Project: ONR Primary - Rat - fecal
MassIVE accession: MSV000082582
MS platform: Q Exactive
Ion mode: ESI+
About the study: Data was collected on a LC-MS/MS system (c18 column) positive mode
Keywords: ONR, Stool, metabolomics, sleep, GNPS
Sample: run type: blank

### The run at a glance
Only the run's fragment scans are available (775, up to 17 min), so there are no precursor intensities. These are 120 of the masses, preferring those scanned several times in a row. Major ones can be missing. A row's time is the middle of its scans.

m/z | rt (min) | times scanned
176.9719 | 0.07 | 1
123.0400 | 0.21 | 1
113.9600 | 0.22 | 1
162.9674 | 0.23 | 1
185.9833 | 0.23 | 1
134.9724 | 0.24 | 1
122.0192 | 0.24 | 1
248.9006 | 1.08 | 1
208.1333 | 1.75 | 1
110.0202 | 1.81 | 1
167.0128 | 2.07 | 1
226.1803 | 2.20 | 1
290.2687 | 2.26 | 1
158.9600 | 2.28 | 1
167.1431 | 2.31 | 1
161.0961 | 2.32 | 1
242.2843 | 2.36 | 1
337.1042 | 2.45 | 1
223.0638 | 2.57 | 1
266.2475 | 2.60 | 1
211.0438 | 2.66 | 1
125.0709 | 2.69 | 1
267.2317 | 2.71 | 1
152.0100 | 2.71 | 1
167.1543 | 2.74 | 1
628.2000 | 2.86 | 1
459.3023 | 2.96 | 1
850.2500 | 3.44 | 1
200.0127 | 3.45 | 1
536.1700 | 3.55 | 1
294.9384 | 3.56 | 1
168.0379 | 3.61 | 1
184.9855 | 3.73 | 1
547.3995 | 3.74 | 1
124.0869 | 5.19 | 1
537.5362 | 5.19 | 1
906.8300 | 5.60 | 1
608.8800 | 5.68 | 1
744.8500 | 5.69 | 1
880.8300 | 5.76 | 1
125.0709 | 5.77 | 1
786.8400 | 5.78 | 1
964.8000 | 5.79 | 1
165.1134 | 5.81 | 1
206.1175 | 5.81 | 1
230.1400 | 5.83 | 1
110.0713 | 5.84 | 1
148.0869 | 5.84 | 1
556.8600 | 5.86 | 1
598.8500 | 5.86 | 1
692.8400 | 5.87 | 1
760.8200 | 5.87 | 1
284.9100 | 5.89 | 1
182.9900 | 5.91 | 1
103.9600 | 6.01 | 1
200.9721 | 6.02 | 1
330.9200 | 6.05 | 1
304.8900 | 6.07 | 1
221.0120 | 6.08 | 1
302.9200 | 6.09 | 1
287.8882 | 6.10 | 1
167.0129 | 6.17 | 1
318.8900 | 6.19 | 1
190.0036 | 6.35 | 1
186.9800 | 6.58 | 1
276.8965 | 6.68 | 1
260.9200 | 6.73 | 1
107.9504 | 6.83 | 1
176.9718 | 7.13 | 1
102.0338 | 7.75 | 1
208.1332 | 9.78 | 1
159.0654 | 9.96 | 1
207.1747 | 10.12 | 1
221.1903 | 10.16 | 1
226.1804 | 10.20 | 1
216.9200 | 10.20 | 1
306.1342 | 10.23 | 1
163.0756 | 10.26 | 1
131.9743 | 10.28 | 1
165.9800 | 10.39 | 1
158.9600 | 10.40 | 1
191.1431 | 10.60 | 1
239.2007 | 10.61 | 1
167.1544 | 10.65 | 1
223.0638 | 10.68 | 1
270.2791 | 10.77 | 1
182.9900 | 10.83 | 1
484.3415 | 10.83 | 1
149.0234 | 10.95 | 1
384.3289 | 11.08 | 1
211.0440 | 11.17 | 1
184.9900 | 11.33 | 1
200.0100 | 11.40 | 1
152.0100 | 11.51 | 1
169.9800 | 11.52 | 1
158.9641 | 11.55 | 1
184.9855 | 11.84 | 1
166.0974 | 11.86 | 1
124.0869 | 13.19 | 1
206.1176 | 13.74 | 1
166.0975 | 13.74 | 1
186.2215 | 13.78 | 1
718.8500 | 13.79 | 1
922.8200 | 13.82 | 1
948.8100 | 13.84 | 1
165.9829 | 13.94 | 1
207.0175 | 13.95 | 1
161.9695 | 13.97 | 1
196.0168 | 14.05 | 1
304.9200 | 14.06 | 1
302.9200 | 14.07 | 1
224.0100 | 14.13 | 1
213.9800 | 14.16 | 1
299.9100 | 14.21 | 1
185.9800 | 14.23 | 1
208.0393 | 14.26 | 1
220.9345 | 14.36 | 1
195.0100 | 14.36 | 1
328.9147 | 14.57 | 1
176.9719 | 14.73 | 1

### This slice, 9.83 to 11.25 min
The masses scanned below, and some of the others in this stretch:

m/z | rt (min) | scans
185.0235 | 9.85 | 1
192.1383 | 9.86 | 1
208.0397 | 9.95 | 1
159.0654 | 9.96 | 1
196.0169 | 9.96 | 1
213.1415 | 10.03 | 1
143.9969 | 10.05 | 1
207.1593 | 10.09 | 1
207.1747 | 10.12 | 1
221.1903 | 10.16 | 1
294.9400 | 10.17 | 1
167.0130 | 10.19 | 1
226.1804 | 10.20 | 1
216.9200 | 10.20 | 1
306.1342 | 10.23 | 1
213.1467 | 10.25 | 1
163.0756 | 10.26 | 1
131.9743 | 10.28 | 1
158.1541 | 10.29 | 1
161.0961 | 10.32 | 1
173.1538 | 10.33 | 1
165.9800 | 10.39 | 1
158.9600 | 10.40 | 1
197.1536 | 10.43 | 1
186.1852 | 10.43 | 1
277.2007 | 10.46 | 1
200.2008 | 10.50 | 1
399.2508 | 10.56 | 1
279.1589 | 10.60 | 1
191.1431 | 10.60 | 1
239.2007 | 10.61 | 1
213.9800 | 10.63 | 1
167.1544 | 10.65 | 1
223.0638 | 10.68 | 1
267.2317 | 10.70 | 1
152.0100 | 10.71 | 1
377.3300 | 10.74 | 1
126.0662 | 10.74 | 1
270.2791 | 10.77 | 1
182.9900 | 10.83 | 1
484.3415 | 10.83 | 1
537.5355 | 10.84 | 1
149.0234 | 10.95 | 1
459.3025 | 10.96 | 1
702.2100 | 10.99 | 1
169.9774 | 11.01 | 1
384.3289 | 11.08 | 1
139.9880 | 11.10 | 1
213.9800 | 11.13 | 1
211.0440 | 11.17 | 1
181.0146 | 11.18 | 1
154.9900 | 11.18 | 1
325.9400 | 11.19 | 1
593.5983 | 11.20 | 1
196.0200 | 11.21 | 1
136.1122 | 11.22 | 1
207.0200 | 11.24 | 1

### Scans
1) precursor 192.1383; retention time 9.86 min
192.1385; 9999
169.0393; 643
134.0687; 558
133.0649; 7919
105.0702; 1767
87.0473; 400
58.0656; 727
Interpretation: Ion formula C12H18NO+; adduct and structure open.
Peak formulas, by exact mass:
  192.1385 = C12H18NO+ (precursor)
  133.0649 = C9H9O+ (loss of C3H9N)
  105.0702 = C8H9+ (loss of C4H9NO)
  58.0656 = C3H8N+

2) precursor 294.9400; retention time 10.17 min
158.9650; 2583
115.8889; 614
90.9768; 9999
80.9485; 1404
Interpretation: Reads as salt cluster ion.

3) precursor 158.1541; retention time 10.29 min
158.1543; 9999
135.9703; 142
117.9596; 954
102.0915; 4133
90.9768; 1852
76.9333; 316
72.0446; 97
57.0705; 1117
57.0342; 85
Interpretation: C9H20NO+; most likely C9H19NO as [M+H]+. No structure assigned. A better scan would help confirm this.
Peak formulas, by exact mass:
  158.1543 = C9H20NO+ (precursor)
  102.0915 = C5H12NO+ (loss of C4H8)
  57.0705 = C4H9+

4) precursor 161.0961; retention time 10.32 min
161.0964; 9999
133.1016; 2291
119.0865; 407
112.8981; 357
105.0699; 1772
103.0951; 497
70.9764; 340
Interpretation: Ion formula C11H13O+; adduct and structure open.
Peak formulas, by exact mass:
  161.0964 = C11H13O+ (precursor)
  133.1016 = C10H13+ (loss of CO)
  119.0865 = C9H11+ (loss of C2H2O)
  105.0699 = C8H9+ (loss of C3H4O)

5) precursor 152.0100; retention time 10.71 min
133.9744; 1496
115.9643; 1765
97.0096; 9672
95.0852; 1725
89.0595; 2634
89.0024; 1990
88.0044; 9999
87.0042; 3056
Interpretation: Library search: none. No confident formula.

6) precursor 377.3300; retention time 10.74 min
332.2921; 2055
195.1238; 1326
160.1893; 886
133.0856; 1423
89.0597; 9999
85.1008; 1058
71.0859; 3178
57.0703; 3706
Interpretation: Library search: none. No confident formula.

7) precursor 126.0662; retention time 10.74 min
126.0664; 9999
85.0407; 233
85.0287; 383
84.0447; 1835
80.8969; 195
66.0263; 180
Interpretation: C5H8N3O+; most likely C5H7N3O as [M+H]+. No structure assigned. A better scan would help confirm this.
Candidates for C5H7N3O [M+H]+, with the chance of each:
  0.34 2-amino-4-hydroxy-6-methylpyrimidine, Cc1cc(O)nc(N)n1
  0.66 other
Peak formulas, by exact mass:
  126.0664 = C5H8N3O+ (precursor)
  85.0407 = C3H5N2O+ (loss of C2H3N)
  84.0447 = C4H6NO+ (loss of CH2N2)

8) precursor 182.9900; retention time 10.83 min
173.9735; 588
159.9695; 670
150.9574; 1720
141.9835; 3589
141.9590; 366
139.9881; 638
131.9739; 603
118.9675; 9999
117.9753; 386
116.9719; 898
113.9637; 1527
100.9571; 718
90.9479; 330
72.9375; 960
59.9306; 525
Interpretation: Reads as inorganic or metal-containing ion.

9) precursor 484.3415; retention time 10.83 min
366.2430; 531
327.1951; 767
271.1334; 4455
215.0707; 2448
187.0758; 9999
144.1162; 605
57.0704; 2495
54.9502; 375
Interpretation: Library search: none. Formula candidates: C30H46NO4+, score 0.89. The first would be C30H45NO4 as [M+H]+. If C30H46NO4+: peaks explained: 366.2430 C24H32NO2+, 327.1951 C21H27O3+, 271.1334 C17H19O3+, 215.0707 C13H11O3+, 187.0758 C12H11O2+, 57.0704 C4H9+.

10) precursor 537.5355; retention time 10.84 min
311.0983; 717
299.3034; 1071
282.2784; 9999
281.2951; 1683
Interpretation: [M+H]+ of C34H68N2O2; a weak lead is N-[2-(hexadecanoylamino)ethyl]hexadecanamide, CCCCCCCCCCCCCCCC(=O)NCCNC(=O)CCCCCCCCCCCCCCC or something close to it. Class: Fatty Acyls.
Candidates for C34H68N2O2 [M+H]+, with the chance of each:
  0.42 N-[2-(hexadecanoylamino)ethyl]hexadecanamide, CCCCCCCCCCCCCCCC(=O)NCCNC(=O)CCCCCCCCCCCCCCC
  0.04 2-hexyl-N-[2-(2-hexyldecanoylamino)ethyl]decanamide, CCCCCCCCC(CCCCCC)C(=O)NCCNC(=O)C(CCCCCC)CCCCCCCC
  0.54 other
Peak formulas, by exact mass:
  282.2784 = C18H36NO+
  281.2951 = C18H37N2+

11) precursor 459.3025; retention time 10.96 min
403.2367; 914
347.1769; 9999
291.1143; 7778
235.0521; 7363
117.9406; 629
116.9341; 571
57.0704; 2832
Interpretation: C28H44O3P+; most likely C28H43O3P as [M+H]+. No structure assigned.
Candidates for C28H43O3P [M+H]+, with the chance of each:
  0.30 bis(2,4-ditert-butylphenyl) hydrogen phosphite, CC(C)(C)c1ccc(OP(O)Oc2ccc(C(C)(C)C)cc2C(C)(C)C)c(C(C)(C)C)c1
  0.03 bis(3,5-ditert-butylphenyl) hydrogen phosphite, CC(C)(C)c1cc(OP(O)Oc2cc(C(C)(C)C)cc(C(C)(C)C)c2)cc(C(C)(C)C)c1
  0.03 bis(3,4-ditert-butylphenyl) hydrogen phosphite, CC(C)(C)c1ccc(OP(O)Oc2ccc(C(C)(C)C)c(C(C)(C)C)c2)cc1C(C)(C)C
  0.64 other
Peak formulas, by exact mass:
  347.1769 = C20H28O3P+
  291.1143 = C16H20O3P+
  235.0521 = C12H12O3P+
  57.0704 = C4H9+

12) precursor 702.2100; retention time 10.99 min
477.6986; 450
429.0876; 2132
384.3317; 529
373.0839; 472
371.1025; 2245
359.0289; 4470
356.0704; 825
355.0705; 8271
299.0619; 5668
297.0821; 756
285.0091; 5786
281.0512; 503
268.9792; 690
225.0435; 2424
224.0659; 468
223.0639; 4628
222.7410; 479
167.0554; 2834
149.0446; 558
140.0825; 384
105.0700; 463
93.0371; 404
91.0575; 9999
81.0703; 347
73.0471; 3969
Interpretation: Reads as siloxane background ion.

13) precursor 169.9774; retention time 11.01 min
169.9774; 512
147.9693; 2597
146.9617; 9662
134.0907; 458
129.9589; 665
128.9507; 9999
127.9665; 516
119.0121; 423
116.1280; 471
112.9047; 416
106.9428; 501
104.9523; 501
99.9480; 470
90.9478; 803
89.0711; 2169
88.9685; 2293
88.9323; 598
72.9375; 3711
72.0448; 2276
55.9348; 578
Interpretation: Reads as inorganic or metal-containing ion.

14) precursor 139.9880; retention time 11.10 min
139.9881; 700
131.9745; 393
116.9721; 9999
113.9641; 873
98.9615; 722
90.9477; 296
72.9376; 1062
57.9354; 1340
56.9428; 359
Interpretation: Reads as inorganic or metal-containing ion.

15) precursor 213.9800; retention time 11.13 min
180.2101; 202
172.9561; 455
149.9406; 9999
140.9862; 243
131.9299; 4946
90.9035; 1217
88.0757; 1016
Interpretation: Reads as inorganic or metal-containing ion.

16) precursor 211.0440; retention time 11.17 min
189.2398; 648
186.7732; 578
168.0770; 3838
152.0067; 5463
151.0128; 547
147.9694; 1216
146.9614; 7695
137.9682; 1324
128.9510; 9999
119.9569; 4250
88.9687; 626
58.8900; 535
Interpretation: Reads as inorganic or metal-containing ion.

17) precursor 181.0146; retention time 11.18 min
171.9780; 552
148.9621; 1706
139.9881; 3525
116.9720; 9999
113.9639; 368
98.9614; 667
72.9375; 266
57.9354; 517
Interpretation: Reads as inorganic or metal-containing ion.

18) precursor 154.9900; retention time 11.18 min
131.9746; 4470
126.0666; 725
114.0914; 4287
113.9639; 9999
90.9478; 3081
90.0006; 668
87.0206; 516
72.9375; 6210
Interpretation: Reads as inorganic or metal-containing ion.

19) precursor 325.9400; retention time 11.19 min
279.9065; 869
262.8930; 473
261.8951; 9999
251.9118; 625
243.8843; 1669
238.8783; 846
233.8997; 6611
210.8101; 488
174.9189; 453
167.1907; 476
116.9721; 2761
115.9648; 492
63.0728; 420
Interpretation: Reads as inorganic or metal-containing ion.

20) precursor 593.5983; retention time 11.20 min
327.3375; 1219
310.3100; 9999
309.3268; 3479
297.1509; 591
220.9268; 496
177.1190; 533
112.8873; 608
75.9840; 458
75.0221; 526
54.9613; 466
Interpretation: C38H77N2O2+; most likely C38H76N2O2 as [M+H]+. No structure assigned. Class: Fatty Acyls.
Candidates for C38H76N2O2 [M+H]+, with the chance of each:
  0.56 CCCCCCCCCCCCCCCCCC(=O)NCCNC(=O)CCCCCCCCCCCCCCCCC
  0.44 other
Peak formulas, by exact mass:
  327.3375 = C20H43N2O+
  310.3100 = C20H40NO+
  309.3268 = C20H41N2+

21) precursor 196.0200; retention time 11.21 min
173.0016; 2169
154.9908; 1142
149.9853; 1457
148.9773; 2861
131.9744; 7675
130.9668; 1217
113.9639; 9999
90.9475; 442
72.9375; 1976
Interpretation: Reads as inorganic or metal-containing ion.

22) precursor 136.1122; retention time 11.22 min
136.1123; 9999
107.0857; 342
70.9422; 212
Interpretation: Ion formula C9H14N+; adduct and structure open. A better scan would help confirm this.
Peak formulas, by exact mass:
  136.1123 = C9H14N+ (precursor)
  107.0857 = C8H11+ (loss of CH3N)

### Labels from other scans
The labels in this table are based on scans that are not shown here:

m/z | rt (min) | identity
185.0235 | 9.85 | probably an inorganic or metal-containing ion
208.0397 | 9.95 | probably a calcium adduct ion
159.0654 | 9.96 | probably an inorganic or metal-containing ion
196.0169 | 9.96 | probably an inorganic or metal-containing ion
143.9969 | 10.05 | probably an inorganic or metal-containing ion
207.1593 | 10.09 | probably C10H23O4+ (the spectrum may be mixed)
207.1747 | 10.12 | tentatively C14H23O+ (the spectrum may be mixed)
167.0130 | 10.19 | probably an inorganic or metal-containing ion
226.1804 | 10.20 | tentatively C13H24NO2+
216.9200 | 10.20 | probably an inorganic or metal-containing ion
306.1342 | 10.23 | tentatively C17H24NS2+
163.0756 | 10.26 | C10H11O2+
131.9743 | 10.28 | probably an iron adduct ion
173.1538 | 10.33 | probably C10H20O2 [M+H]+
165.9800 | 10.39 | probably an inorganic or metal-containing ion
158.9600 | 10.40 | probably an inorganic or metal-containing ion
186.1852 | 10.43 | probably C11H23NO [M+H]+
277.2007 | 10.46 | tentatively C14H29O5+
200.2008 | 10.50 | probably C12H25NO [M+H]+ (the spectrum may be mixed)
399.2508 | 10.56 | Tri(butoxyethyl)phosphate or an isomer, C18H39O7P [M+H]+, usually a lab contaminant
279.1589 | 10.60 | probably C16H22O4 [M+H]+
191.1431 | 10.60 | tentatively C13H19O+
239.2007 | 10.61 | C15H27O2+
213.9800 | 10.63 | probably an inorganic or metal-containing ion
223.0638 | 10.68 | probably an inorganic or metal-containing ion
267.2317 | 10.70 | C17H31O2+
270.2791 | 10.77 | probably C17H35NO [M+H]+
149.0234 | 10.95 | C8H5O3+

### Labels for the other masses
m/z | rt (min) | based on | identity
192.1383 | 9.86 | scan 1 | C12H18NO+
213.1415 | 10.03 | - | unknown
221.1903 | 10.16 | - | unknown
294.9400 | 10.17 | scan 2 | probably a salt cluster ion
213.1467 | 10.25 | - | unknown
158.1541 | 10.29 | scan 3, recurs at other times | probably C9H19NO [M+H]+ (perhaps background, or a peak's tail)
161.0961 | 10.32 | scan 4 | C11H13O+
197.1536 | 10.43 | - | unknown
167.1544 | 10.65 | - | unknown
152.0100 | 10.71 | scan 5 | unknown
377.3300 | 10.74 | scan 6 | unknown
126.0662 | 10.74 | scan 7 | probably C5H7N3O [M+H]+
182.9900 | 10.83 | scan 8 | probably an inorganic or metal-containing ion
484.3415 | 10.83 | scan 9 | unknown
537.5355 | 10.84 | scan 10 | tentatively N-[2-(hexadecanoylamino)ethyl]hexadecanamide or an isomer, C34H68N2O2 [M+H]+, usually a lab contaminant
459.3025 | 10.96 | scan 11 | probably C28H43O3P [M+H]+
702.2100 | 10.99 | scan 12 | probably a siloxane background ion
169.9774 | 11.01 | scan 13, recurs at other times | probably an inorganic or metal-containing ion (perhaps background, or a peak's tail)
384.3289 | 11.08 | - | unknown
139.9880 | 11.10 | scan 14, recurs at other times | probably an inorganic or metal-containing ion (perhaps background, or a peak's tail)
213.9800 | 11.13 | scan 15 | probably an inorganic or metal-containing ion
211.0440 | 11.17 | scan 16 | probably an inorganic or metal-containing ion
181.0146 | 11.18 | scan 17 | probably an inorganic or metal-containing ion
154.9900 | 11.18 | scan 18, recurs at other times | probably an inorganic or metal-containing ion (perhaps background, or a peak's tail)
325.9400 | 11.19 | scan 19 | probably an inorganic or metal-containing ion
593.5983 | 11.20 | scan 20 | probably C38H76N2O2 [M+H]+
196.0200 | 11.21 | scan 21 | probably an inorganic or metal-containing ion
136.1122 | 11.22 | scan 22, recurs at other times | probably C9H14N+ (perhaps background, or a peak's tail)
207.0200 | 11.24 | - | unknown